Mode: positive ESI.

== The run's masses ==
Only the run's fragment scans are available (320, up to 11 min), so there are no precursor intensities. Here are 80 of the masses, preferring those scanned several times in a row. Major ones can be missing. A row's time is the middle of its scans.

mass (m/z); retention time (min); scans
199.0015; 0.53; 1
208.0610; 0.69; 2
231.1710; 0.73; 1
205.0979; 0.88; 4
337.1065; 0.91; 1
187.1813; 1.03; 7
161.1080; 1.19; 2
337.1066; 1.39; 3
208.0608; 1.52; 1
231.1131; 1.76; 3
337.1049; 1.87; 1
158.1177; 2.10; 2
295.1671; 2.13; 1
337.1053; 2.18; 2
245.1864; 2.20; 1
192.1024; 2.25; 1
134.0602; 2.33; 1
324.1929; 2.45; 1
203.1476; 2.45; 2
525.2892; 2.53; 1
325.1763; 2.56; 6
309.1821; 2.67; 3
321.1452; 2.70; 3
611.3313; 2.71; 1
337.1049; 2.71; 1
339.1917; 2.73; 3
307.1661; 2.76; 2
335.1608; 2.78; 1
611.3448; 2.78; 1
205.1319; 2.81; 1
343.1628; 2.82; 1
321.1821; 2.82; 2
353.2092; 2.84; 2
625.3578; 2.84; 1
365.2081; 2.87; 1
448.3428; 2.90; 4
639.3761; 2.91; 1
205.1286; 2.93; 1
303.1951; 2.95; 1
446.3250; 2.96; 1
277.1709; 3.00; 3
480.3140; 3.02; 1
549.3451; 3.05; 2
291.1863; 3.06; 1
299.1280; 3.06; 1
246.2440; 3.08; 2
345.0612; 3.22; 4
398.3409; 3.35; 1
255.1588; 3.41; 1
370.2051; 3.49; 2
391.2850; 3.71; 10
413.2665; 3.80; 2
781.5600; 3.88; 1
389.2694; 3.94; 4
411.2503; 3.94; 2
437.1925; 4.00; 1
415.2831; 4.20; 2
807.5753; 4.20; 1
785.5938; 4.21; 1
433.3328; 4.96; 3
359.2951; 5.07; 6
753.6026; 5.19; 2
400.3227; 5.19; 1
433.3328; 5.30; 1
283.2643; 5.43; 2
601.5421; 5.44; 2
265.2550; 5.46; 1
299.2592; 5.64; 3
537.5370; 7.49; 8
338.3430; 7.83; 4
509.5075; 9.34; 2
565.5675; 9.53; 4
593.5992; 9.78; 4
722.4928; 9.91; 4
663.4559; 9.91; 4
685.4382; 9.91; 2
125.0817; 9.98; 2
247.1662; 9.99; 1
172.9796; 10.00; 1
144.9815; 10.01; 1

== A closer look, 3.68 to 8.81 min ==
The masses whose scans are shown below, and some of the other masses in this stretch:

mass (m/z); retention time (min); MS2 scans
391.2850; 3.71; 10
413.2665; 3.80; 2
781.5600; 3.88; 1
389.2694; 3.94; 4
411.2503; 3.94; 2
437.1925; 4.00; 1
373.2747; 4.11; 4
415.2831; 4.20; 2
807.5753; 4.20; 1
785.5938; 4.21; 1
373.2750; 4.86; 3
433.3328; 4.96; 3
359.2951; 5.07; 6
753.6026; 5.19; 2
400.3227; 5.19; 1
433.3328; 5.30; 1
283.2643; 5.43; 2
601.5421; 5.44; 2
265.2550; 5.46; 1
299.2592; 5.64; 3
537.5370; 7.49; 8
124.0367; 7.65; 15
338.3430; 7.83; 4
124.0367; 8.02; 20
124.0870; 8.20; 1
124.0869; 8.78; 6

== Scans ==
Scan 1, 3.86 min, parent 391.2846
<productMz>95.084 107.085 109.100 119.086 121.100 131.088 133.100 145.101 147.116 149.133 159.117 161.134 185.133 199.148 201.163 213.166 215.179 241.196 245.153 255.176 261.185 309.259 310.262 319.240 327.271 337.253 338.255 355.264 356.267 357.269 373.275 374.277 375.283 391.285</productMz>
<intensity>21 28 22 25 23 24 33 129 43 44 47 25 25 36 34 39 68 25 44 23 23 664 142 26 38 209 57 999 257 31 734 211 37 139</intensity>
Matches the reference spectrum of 12-Ketolithocholic acid. Formula C24H38O4, ion [M+H]+, structure CC(CCC(=O)O)C1CCC2C3CCC4CC(O)CCC4(C)C3CC(=O)C12C.

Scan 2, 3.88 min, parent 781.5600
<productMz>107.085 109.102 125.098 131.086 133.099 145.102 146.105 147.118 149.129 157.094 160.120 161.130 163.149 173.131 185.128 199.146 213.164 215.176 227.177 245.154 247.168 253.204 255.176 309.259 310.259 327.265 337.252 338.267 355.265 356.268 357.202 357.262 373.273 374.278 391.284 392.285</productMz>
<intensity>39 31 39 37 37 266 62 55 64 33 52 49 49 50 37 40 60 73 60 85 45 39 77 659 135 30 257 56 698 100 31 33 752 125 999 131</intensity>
Fragments: 391.284 C24H39O4+, 373.273 C24H37O3+. Ion formula C48H77O8+; adduct and structure open. (p = 1.00) Class: Steroids and steroid derivatives.

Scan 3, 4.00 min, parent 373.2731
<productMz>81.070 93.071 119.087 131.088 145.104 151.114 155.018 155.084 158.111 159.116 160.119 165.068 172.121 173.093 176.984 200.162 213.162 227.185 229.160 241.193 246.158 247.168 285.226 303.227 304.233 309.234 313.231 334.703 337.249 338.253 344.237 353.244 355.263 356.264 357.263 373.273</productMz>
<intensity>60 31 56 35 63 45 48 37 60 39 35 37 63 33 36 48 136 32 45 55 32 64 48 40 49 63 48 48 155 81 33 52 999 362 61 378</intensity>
Ion formula C24H37O3+; adduct and structure open. (p = 0.99)

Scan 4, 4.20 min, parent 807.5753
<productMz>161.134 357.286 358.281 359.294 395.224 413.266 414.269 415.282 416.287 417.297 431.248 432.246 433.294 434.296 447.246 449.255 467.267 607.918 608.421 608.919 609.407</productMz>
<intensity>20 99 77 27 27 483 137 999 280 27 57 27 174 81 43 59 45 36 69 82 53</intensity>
Ion formula C48H80NaO8+; adduct and structure open. (p = 1.00)

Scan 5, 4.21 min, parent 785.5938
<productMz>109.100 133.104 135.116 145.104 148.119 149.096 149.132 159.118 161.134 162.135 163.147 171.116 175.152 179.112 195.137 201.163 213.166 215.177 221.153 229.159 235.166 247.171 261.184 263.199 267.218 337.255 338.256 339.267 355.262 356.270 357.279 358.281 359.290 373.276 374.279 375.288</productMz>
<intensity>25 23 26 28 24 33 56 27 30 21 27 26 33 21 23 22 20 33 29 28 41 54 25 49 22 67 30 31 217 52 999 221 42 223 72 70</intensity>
Fragments: 375.288 C24H39O3+, 357.279 C24H37O2+, 355.262 C24H35O2+, 337.255 C24H33O+, 263.199 C17H27O2+, 149.132 C11H17+. Ion formula C48H81O8+; adduct and structure open. (p = 1.00) Class: Steroids and steroid derivatives.

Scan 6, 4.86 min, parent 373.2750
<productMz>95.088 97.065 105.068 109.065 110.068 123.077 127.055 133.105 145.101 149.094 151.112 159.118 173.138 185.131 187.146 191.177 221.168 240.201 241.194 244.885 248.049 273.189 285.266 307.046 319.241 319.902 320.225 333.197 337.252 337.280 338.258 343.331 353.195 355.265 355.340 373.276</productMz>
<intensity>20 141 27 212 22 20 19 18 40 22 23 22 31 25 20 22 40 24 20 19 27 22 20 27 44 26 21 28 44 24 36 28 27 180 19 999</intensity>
Ion formula C24H37O3+; adduct and structure open. (p = 0.96) Class: Steroids and steroid derivatives.

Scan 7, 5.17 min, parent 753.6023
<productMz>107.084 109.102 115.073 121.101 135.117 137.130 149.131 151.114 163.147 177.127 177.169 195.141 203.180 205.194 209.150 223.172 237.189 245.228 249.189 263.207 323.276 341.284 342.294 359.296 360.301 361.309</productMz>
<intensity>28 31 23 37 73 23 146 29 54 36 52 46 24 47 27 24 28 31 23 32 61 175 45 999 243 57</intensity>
Ion formula C48H81O6+; adduct and structure open. (p = 1.00) Class: Steroids and steroid derivatives.

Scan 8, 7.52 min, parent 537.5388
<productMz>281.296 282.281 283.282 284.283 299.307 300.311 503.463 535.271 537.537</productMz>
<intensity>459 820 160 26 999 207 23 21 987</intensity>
Tentatively N-[2-(hexadecanoylamino)ethyl]hexadecanamide, CCCCCCCCCCCCCCCC(=O)NCCNC(=O)CCCCCCCCCCCCCCC or a related isomer (C34H68N2O2, [M+H]+). (p = 0.66) Class: Fatty Acyls.

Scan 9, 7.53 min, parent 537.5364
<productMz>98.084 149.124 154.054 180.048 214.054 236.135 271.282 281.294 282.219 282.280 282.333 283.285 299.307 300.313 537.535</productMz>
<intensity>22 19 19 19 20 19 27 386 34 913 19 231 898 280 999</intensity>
Tentatively N-[2-(hexadecanoylamino)ethyl]hexadecanamide, CCCCCCCCCCCCCCCC(=O)NCCNC(=O)CCCCCCCCCCCCCCC or a related isomer (C34H68N2O2, [M+H]+). (p = 0.65) Class: Fatty Acyls.

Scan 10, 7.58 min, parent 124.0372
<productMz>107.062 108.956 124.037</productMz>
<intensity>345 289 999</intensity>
Tentative composition C4H7NNaO2+. A better scan would help confirm this.

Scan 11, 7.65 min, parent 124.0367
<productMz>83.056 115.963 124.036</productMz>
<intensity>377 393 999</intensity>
Tentative composition C4H7NNaO2+. A better scan would help confirm this.

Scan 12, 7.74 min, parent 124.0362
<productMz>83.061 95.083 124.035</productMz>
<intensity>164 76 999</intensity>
Tentative composition C4H7NNaO2+. A better scan would help confirm this.

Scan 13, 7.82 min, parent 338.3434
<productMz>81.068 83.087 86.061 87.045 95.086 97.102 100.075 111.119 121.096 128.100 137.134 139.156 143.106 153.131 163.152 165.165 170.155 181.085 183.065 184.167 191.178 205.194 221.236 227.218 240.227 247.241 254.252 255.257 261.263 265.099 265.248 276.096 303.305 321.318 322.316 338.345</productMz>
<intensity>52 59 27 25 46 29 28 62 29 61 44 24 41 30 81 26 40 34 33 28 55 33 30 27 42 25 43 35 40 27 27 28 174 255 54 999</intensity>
Mass differences fit H2O + NH3 to 303.305. Low-mass fragments fit 95.086 C7H11+, 87.045 C4H7O2+, 86.061 C4H8NO+. No formula scored well. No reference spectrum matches.

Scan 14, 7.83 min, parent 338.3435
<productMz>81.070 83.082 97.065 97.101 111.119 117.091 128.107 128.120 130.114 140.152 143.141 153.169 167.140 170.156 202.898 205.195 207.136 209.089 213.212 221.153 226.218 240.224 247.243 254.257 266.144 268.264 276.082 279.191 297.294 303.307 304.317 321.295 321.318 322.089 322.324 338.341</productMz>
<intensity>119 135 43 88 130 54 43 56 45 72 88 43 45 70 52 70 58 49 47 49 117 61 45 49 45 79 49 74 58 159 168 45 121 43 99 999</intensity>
Mass differences fit H2O + NH3 to 303.307. Ion formula C22H44NO+; adduct and structure open. A better scan would help confirm this.

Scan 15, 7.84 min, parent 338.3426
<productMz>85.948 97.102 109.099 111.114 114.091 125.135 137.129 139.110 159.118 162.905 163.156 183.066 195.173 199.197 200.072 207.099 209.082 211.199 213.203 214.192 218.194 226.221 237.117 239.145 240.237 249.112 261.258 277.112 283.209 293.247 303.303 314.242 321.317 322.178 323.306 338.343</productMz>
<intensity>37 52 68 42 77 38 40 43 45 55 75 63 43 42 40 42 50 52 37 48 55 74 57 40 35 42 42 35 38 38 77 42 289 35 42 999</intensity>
Mass differences fit NH3 to 321.317. Tentative composition C22H44NO+. A better scan would help confirm this.

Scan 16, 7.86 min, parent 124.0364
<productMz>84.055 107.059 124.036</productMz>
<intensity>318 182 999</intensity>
Tentative composition C4H7NNaO2+. A better scan would help confirm this.

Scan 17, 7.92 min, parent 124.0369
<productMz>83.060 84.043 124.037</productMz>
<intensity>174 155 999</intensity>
Tentative composition C4H7NNaO2+. A better scan would help confirm this.

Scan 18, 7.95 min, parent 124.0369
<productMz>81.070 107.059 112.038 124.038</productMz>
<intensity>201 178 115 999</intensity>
Tentative composition C4H7NNaO2+. A better scan would help confirm this.

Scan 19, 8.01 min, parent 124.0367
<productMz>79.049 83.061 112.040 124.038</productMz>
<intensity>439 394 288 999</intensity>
Tentative composition C4H7NNaO2+. A better scan would help confirm this.

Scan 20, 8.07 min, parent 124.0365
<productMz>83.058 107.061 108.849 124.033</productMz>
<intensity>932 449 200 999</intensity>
Tentative composition C4H7NNaO2+. A better scan would help confirm this.

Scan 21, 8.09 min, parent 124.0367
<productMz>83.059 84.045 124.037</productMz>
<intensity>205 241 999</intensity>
Tentative composition C4H7NNaO2+. A better scan would help confirm this. (p = 0.62)

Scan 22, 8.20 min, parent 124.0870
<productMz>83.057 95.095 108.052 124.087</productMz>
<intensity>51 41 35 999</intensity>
Tentative composition C6H10N3+.

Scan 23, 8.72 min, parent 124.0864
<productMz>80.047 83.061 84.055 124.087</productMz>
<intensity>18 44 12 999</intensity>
Fragment formulas: 84.055 C3H6N3+, 83.061 C4H7N2+. Ion formula C6H10N3+; adduct and structure open. (p = 0.94)

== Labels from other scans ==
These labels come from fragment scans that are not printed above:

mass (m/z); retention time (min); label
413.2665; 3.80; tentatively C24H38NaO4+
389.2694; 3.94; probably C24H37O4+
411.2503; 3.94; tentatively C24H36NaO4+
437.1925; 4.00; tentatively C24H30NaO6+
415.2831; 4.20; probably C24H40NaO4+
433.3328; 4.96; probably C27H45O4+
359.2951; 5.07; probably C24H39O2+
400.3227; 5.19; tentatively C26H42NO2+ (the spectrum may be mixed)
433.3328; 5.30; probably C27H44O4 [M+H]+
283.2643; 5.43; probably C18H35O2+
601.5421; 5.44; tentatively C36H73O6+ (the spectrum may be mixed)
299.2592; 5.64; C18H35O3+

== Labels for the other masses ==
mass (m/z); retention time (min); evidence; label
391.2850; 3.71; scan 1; putatively 12-Ketolithocholic acid, C24H38O4 [M+H]+
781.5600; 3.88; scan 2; C48H77O8+
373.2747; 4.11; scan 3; C24H37O3+
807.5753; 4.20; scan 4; C48H80NaO8+
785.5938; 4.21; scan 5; C48H81O8+
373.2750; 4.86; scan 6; C24H37O3+
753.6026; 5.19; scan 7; C48H81O6+
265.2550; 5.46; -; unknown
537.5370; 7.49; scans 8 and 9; tentatively N-[2-(hexadecanoylamino)ethyl]hexadecanamide or an isomer, C34H68N2O2 [M+H]+, usually a lab contaminant
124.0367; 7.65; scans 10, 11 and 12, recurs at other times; tentatively C4H7NNaO2+ (perhaps background, or a peak's tail)
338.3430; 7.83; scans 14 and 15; probably C22H44NO+
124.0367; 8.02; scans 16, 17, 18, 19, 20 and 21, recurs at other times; tentatively C4H7NNaO2+ (perhaps background, or a peak's tail)
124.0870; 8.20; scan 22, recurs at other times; tentatively C6H10N3+ (perhaps background, or a peak's tail)
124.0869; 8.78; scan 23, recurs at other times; C6H10N3+ (perhaps background, or a peak's tail)